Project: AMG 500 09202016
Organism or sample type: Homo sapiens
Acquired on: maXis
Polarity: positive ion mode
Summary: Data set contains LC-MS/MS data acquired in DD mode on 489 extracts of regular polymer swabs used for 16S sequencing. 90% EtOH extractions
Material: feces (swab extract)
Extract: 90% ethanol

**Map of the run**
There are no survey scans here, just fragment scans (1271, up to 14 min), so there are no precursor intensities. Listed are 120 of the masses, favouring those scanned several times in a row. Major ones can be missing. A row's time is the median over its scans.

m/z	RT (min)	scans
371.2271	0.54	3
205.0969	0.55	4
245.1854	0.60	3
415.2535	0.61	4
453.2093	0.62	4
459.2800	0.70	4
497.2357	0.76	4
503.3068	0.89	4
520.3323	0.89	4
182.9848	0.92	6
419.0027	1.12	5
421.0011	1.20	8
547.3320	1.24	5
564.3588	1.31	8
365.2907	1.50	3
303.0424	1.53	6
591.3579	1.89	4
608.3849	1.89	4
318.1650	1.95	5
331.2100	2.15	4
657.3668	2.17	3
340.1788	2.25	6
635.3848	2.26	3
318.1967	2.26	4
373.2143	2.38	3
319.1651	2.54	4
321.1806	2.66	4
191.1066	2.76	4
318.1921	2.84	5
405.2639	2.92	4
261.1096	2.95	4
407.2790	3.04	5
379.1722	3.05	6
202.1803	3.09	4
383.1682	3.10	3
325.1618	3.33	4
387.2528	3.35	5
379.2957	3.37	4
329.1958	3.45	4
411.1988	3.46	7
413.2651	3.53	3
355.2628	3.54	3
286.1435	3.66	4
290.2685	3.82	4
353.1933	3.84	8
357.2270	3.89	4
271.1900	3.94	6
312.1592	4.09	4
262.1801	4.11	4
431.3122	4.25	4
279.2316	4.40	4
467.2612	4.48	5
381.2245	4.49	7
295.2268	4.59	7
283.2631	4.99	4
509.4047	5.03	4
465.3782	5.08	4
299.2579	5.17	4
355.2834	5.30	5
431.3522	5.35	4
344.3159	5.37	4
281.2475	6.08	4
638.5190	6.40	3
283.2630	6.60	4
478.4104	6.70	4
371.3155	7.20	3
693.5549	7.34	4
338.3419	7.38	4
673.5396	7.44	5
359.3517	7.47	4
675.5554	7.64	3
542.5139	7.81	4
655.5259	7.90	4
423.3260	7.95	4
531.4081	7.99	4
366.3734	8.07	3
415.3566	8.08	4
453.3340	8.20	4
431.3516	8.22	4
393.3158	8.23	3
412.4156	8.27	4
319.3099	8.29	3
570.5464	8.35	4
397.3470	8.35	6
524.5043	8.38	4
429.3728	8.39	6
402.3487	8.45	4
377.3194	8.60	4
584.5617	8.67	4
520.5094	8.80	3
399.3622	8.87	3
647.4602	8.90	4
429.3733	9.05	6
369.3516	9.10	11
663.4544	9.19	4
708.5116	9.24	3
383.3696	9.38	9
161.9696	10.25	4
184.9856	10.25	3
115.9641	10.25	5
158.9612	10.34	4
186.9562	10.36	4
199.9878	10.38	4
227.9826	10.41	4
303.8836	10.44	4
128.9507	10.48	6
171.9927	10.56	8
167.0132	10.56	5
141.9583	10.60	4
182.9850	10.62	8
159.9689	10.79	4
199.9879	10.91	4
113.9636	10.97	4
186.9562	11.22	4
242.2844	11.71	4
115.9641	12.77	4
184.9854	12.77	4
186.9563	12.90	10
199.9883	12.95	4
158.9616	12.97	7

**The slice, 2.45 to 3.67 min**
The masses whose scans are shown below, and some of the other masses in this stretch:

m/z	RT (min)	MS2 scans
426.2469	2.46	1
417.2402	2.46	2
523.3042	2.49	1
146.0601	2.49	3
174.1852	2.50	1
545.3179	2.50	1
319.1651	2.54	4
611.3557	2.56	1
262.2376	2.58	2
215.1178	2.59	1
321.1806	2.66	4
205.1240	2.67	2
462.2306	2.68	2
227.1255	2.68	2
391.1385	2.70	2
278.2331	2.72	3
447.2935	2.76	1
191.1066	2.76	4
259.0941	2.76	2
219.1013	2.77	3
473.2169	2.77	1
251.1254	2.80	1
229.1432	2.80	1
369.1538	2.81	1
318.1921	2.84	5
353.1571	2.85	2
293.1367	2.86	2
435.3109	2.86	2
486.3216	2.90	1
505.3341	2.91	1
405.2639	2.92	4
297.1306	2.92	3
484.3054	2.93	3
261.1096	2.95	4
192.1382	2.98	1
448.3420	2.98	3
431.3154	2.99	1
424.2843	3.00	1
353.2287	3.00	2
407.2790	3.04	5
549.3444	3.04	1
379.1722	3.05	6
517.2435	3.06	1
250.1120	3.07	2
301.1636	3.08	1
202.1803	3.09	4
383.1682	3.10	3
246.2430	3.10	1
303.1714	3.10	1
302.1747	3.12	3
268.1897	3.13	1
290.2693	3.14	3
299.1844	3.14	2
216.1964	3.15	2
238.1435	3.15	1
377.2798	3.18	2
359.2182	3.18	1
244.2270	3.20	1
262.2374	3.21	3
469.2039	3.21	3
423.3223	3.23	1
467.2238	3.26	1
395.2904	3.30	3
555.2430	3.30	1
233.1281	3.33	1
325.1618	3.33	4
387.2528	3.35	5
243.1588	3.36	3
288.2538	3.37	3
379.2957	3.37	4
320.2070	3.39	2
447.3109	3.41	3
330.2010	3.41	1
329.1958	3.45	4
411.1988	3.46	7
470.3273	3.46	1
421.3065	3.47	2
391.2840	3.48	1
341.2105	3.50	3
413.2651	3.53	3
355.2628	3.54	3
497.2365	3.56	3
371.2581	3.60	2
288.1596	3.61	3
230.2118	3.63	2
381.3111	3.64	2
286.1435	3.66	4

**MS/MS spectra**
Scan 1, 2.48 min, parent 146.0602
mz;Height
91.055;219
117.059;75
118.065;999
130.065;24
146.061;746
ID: Ion formula C9H8NO+; adduct and structure open.
Peaks:
- 146.061 precursor
- 118.065 C8H8N+
- 91.055 C7H7+

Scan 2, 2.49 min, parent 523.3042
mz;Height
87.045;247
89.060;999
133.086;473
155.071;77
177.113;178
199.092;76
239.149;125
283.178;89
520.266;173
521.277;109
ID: By mass alone: 155.071 C8H11O3+, 133.086 C6H13O3+, 89.060 C4H9O2+, 87.045 C4H7O2+. Formula: undetermined. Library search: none.

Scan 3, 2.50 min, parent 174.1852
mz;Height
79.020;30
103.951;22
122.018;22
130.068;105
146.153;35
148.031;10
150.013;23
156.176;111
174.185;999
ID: Ion formula probably C10H24NO+.

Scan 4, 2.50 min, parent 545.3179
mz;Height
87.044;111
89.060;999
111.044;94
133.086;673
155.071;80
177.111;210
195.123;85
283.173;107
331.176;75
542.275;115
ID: By mass alone: 155.071 C8H11O3+, 133.086 C6H13O3+, 111.044 C6H7O2+, 89.060 C4H9O2+, 87.044 C4H7O2+. Tentative formulas, best first: C25H45N4O9+, score 0.09. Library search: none.

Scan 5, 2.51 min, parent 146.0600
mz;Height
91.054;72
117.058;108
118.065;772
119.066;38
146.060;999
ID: Ion formula C9H8NO+; adduct and structure open.
Peaks:
- 146.060 precursor
- 118.065 C8H8N+
- 117.058 C8H7N+•
- 91.054 C7H7+

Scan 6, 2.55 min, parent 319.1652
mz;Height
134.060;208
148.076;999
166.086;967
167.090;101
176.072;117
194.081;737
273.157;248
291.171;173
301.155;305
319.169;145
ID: Likely formula C17H22N2O4 ([M+H]+, ion C17H23N2O4+).
Peaks:
- 301.155 C17H21N2O3+
- 291.171 C16H23N2O3+
- 194.081 C10H12NO3+
- 166.086 C9H12NO2+
- 148.076 C9H10NO+
- 134.060 C8H8NO+

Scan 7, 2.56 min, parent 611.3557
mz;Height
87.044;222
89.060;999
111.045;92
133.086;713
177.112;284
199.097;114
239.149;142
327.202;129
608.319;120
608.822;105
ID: By mass alone: 133.086 C6H13O3+, 111.045 C6H7O2+, 89.060 C4H9O2+, 87.044 C4H7O2+. Formula: undetermined. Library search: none.

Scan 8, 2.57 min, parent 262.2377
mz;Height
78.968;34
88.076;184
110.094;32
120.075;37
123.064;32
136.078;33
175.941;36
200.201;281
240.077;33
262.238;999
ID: Ion formula probably C14H32NO3+.
Peaks:
- 262.238 precursor
- 200.201 C12H26NO+
- 88.076 C4H10NO+

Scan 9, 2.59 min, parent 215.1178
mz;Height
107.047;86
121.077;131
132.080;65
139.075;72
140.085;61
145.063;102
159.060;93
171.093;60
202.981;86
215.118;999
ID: Ion formula probably C13H15N2O+.

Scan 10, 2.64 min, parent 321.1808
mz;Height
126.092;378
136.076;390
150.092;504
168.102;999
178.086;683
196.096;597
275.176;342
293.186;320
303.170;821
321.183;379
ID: Likely formula C17H24N2O4 ([M+H]+, ion C17H25N2O4+).
Peaks:
- 321.183 precursor
- 303.170 C17H23N2O3+
- 293.186 C16H25N2O3+
- 275.176 C16H23N2O2+
- 178.086 C10H12NO2+
- 168.102 C9H14NO2+
- 150.092 C9H12NO+
- 136.076 C8H10NO+
- 126.092 C7H12NO+

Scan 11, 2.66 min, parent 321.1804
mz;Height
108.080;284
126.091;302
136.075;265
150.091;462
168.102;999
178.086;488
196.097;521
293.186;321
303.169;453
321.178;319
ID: Likely formula C17H24N2O4 ([M+H]+, ion C17H25N2O4+).
Peaks:
- 321.178 precursor
- 303.169 C17H23N2O3+
- 293.186 C16H25N2O3+
- 196.097 C10H14NO3+
- 178.086 C10H12NO2+
- 168.102 C9H14NO2+
- 150.091 C9H12NO+
- 136.075 C8H10NO+
- 126.091 C7H12NO+
- 108.080 C7H10N+

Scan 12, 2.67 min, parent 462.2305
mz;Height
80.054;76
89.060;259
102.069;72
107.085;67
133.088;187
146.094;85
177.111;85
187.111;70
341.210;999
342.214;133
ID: By mass alone: 107.085 C8H11+, 89.060 C4H9O2+. Formula: undetermined. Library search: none.

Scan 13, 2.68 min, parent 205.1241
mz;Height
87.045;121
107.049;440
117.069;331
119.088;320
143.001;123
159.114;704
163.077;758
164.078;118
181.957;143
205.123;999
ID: Mass differences fit C3H6 to 163.077. Formula: undetermined. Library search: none.

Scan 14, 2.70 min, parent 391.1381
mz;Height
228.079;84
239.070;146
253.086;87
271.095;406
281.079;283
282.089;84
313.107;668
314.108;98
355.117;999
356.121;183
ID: Ion formula probably C20H23O8+. This scan alone may not settle the call.
Peaks:
- 355.117 C20H19O6+
- 313.107 C18H17O5+
- 253.086 C16H13O3+
- 239.070 C15H11O3+

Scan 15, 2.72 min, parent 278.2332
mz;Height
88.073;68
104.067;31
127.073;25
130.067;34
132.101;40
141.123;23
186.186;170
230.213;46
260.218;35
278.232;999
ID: Ion formula C14H32NO4+; adduct and structure open. This scan alone may not settle the call.

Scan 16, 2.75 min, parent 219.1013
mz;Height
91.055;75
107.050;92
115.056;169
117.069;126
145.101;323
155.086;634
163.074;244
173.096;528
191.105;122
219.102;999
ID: Likely formula C13H14O3 ([M+H]+, ion C13H15O3+).
Candidates for C13H14O3 [M+H]+, with the chance of each:
- 2-(2-methyl-3-oxo-1,2-dihydroinden-5-yl)propanoic acid, CC1Cc2ccc(C(C)C(=O)O)cc2C1=O: 0.12
- not listed: 0.88
Peaks:
- 219.102 precursor
- 173.096 C12H13O+
- 155.086 C12H11+
- 145.101 C11H13+
- 117.069 C9H9+

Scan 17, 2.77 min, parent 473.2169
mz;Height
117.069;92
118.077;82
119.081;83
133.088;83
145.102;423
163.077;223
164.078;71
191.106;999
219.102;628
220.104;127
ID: By mass alone: 145.102 C11H13+. Formula: undetermined. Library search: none.

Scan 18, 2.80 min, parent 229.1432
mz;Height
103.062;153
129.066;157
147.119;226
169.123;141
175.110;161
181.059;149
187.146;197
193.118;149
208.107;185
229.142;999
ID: Ion formula probably C12H21O4+. This ion alone may not settle the call.

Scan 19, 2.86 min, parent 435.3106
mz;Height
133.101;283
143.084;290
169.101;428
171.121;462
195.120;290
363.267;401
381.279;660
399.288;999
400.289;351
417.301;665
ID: Ion formula C26H43O5+; adduct and structure open. Some main peaks are unassigned, so the spectrum may be mixed.

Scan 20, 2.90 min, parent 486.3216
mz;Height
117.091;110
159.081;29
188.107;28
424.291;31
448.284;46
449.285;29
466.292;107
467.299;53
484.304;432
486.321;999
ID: Ion formula probably C29H44NO5+.

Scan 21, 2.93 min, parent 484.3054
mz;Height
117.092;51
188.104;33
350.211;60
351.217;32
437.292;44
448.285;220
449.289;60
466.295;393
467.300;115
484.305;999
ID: Ion formula probably C29H42NO5+.
Peaks:
- 484.305 precursor
- 466.295 C29H40NO4+
- 448.285 C29H38NO3+
- 437.292 C28H39NO3+•
- 351.217 C20H31O5+
- 350.211 C23H28NO2+
- 117.092 C6H13O2+

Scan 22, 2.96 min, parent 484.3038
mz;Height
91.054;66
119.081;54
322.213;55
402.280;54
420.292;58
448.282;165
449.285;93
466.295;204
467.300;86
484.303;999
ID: Ion formula probably C29H42NO5+. This scan alone may not settle the call.

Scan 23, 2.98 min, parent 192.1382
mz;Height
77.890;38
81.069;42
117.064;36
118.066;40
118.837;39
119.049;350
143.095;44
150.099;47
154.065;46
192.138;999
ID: Tentatively DEET, CCN(CC)C(=O)c1cccc(C)c1 or a related isomer (C12H17NO, [M+H]+). Class: Benzene and substituted derivatives.
Candidates for C12H17NO [M+H]+, with the chance of each:
- DEET, CCN(CC)C(=O)c1cccc(C)c1: 0.33
- not listed: 0.67
Peaks:
- 192.138 precursor
- 119.049 C8H7O+
- 118.066 C8H8N+
- 81.069 C6H9+

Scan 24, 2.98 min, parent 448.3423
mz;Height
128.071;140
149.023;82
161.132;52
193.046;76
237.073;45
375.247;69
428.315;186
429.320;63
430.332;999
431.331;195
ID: Ion formula C27H46NO4+; adduct and structure open. Class: Steroids and steroid derivatives.
Peaks:
- 430.332 C27H44NO3+
- 161.132 C12H17+
- 149.023 C8H5O3+
- 128.071 C6H10NO2+

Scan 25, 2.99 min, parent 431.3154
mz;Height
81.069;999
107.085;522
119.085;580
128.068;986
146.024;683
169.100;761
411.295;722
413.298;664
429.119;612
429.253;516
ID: Ion formula probably C27H43O4+. Some main peaks are unassigned, so the spectrum may be mixed.

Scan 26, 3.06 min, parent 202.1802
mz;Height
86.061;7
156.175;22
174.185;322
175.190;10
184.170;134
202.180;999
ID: Likely formula C11H23NO2 ([M+H]+, ion C11H24NO2+).
Candidates for C11H23NO2 [M+H]+, with the chance of each:
- CCCCCCCCN(C=O)CCO (in silico): 0.18
- not listed: 0.82
Peaks:
- 202.180 precursor
- 184.170 C11H22NO+
- 174.185 C10H24NO+
- 156.175 C10H22N+

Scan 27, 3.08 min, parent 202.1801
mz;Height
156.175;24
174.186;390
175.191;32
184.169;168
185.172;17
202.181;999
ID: Likely formula C11H23NO2 ([M+H]+, ion C11H24NO2+).
Candidates for C11H23NO2 [M+H]+, with the chance of each:
- CCCCCCCCN(C=O)CCO (in silico): 0.18
- not listed: 0.82
Peaks:
- 202.181 precursor
- 184.169 C11H22NO+
- 174.186 C10H24NO+
- 156.175 C10H22N+

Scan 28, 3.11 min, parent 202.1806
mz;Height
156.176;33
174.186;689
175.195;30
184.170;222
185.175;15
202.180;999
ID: Likely formula C11H23NO2 ([M+H]+, ion C11H24NO2+).
Candidates for C11H23NO2 [M+H]+, with the chance of each:
- CCCCCCCCN(C=O)CCO (in silico): 0.18
- not listed: 0.82
Peaks:
- 202.180 precursor
- 184.170 C11H22NO+
- 174.186 C10H24NO+

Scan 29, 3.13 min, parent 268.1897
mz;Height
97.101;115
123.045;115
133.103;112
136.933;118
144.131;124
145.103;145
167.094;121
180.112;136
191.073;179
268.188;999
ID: By mass alone: 123.045 C7H7O2+, 97.101 C7H13+. Formula: undetermined. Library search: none.

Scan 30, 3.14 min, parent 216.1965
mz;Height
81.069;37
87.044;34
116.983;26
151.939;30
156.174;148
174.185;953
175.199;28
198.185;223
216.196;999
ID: Likely formula C12H25NO2 ([M+H]+, ion C12H26NO2+). Class: Carboxylic acids and derivatives.
Candidates for C12H25NO2 [M+H]+, with the chance of each:
- CCCCCCCCN(CCO)C(C)=O (in silico): 0.20
- not listed: 0.80
Peaks:
- 216.196 precursor
- 198.185 C12H24NO+
- 174.185 C10H24NO+
- 156.174 C10H22N+

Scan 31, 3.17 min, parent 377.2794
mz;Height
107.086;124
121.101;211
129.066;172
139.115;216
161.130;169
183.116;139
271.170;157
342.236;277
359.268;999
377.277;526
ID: Mass differences fit H2O to 359.268. Tentative formulas, best first: C22H37N2O3+, score 0.91. The first would be C22H36N2O3 as [M+H]+. Under C22H37N2O3+: assigned product ions: 359.268 C22H35N2O2+, 183.116 C14H15+, 129.066 C5H9N2O2+, 121.101 C9H13+, 107.086 C8H11+. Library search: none.

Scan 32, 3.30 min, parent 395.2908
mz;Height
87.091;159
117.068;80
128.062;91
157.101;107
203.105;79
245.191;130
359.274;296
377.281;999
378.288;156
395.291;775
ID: Ion formula C22H39N2O4+; adduct and structure open.
Peaks:
- 395.291 precursor
- 378.288 C22H38N2O3+•
- 377.281 C22H37N2O3+
- 245.191 C17H25O+
- 157.101 C12H13+
- 87.091 C4H11N2+

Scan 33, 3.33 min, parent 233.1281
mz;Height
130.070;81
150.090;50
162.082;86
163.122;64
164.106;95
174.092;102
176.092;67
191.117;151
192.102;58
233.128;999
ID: Ion formula probably C13H17N2O2+.

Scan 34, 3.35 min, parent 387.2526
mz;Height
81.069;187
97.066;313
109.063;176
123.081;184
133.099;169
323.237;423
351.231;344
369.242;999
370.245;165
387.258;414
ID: Ion formula C24H35O4+; adduct and structure open.
Peaks:
- 369.242 C24H33O3+
- 351.231 C24H31O2+
- 323.237 C23H31O+
- 123.081 C8H11O+
- 81.069 C6H9+

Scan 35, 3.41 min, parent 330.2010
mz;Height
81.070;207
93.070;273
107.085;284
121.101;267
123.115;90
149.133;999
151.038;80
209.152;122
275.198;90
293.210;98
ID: By mass alone: 149.133 C11H17+, 121.101 C9H13+, 107.085 C8H11+, 93.070 C7H9+, 81.070 C6H9+. Formula: undetermined. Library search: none.

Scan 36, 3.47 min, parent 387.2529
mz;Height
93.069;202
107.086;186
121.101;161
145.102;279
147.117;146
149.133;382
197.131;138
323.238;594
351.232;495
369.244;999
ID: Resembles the [M+H-H2O]+ spectrum of Gitoxigenin (CC12CCC(O)CC1CCC1C2CCC2(C)C(C3=CC(=O)OC3)C(O)CC12O, m/z 373.2373); the precursor differs by +CH2. That gives C24H35O4+. The link is tentative.
Peaks:
- 369.244 C24H33O3+
- 351.232 C24H31O2+
- 323.238 C23H31O+
- 149.133 C11H17+
- 147.117 C11H15+
- 145.102 C11H13+
- 121.101 C9H13+
- 107.086 C8H11+
- 93.069 C7H9+

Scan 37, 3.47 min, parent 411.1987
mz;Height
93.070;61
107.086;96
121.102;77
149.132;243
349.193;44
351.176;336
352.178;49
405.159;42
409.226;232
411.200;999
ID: Likely formula C19H32O8 ([M+Na]+, ion C19H32NaO8+). Class: Carboxylic acids and derivatives.
Peaks:
- 411.200 precursor
- 351.176 C17H28NaO6+
- 149.132 C11H17+
- 121.102 C9H13+
- 107.086 C8H11+
- 93.070 C7H9+

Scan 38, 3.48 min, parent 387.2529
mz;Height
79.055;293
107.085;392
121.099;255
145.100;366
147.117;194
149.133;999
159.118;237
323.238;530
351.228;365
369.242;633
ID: Ion formula C24H35O4+; adduct and structure open. Class: Steroids and steroid derivatives.
Peaks:
- 369.242 C24H33O3+
- 323.238 C23H31O+
- 149.133 C11H17+
- 147.117 C11H15+
- 107.085 C8H11+
- 79.055 C6H7+

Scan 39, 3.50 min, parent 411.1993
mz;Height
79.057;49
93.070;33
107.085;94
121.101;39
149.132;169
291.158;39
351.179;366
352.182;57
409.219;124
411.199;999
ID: Likely formula C19H32O8 ([M+Na]+, ion C19H32NaO8+). Class: Carboxylic acids and derivatives.
Peaks:
- 411.199 precursor
- 351.179 C19H27O6+
- 291.158 C17H23O4+
- 149.132 C11H17+
- 121.101 C9H13+
- 107.085 C8H11+
- 93.070 C7H9+

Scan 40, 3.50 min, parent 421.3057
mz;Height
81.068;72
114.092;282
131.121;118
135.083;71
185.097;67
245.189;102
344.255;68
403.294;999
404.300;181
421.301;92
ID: Ion formula probably C24H41N2O4+.
Candidates for C24H37NO4 [M+NH4]+, with the chance of each:
- Edifolone, CC12CCC3C(CC=C4CC5(CCC43CCN)OCCO5)C1CCC21OCCO1: 0.10
- not listed: 0.90
Peaks:
- 421.301 precursor
- 403.294 C24H39N2O3+
- 114.092 C6H12NO+

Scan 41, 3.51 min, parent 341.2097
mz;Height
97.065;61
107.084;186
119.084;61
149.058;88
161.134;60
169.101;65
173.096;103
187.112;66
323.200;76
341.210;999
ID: Ion formula probably C22H29O3+.

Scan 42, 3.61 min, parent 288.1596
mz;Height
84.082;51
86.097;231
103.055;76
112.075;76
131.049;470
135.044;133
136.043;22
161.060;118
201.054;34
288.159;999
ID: Likely formula C17H21NO3 ([M+H]+, ion C17H22NO3+). Class: Benzodioxoles.
Candidates for C17H21NO3 [M+H]+, with the chance of each:
- 5-(1,3-benzodioxol-5-yl)-1-piperidin-1-ylpent-4-en-1-one, O=C(CCC=Cc1ccc2c(c1)OCO2)N1CCCCC1 (in silico): 0.15
- not listed: 0.85
Peaks:
- 288.159 precursor
- 161.060 C10H9O2+
- 135.044 C8H7O2+
- 131.049 C9H7O+
- 112.075 C6H10NO+
- 103.055 C8H7+
- 86.097 C5H12N+

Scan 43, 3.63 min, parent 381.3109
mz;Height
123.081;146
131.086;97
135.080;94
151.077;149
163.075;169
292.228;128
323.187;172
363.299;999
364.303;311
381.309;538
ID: Ion formula probably C22H41N2O3+.

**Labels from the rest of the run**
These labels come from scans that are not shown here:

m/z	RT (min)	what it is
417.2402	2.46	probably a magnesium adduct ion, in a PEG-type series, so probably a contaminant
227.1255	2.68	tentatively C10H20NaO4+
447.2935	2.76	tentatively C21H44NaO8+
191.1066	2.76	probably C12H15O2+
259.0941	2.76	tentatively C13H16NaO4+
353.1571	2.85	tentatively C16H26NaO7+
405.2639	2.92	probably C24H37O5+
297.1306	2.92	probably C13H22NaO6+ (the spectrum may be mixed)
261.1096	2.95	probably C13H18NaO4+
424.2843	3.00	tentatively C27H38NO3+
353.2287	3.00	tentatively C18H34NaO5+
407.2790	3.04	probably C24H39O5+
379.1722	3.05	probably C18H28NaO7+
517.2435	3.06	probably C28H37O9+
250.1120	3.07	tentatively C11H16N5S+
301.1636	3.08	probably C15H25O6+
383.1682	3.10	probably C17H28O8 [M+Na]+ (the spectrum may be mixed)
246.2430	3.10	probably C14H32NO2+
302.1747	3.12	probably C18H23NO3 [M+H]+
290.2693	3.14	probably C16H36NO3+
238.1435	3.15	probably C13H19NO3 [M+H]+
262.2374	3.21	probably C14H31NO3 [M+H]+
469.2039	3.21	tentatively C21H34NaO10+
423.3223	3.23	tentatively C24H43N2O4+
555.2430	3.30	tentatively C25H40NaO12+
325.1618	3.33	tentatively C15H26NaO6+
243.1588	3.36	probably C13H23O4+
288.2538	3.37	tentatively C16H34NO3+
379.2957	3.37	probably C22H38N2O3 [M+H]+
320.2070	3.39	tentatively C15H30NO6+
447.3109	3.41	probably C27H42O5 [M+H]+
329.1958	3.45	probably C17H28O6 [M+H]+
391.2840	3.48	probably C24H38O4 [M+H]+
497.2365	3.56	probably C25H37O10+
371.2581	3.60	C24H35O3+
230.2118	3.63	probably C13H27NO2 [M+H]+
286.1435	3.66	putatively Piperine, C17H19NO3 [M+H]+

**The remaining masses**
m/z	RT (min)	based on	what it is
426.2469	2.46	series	probably an ethoxylated polymer, in a series 44.026 Da apart in neutral mass
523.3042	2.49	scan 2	unassigned
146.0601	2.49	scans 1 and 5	C9H8NO+
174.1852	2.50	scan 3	tentatively C10H24NO+
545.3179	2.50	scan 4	unassigned
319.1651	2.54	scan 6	probably C17H22N2O4 [M+H]+
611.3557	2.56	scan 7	unassigned
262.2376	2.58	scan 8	tentatively C14H32NO3+
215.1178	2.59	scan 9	tentatively C13H15N2O+
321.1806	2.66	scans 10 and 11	probably C17H24N2O4 [M+H]+
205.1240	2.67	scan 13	unassigned
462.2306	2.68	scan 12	unassigned
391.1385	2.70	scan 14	tentatively C20H23O8+
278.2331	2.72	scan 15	probably C14H32NO4+
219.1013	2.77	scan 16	probably C13H14O3 [M+H]+
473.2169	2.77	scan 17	unassigned
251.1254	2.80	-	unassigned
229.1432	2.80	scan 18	tentatively C12H21O4+
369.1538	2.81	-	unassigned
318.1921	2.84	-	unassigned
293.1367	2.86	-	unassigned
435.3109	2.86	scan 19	probably C26H43O5+ (the spectrum may be mixed)
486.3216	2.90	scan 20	tentatively C29H44NO5+
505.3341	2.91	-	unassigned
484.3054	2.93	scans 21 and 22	tentatively C29H42NO5+
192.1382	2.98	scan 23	tentatively DEET or an isomer, C12H17NO [M+H]+
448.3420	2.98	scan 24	C27H46NO4+
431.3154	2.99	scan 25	tentatively C27H43O4+ (the spectrum may be mixed)
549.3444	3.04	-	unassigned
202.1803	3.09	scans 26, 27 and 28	probably C11H23NO2 [M+H]+
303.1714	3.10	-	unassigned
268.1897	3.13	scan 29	unassigned
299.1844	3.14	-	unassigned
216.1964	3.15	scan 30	probably C12H25NO2 [M+H]+
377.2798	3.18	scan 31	unassigned
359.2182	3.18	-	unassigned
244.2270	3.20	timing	probably [M+H-H2O]+ of the molecule that gives 262.2374 (C14H31NO3)
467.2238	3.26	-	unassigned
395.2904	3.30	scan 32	C22H39N2O4+
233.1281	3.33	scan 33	tentatively C13H17N2O2+
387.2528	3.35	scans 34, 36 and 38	C24H35O4+
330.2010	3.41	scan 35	unassigned
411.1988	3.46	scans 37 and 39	probably C19H32O8 [M+Na]+
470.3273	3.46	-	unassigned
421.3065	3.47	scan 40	tentatively C24H41N2O4+
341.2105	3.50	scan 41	tentatively C22H29O3+
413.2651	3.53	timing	probably [M+Na]+ of the molecule that gives 391.2840 (C24H38O4)
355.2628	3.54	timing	probably [M+H-2H2O]+ of the molecule that gives 391.2840 (C24H38O4)
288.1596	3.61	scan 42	probably C17H21NO3 [M+H]+
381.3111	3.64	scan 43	tentatively C22H41N2O3+

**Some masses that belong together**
- At 3.21 min, 2 masses probably come from one molecule, C14H31NO3: 262.2374 [M+H]+ and 244.2270 [M+H-H2O]+.
- At 3.48 min, 3 masses probably come from one molecule, C24H38O4: 391.2840 [M+H]+, 413.2651 [M+Na]+ and 355.2628 [M+H-2H2O]+.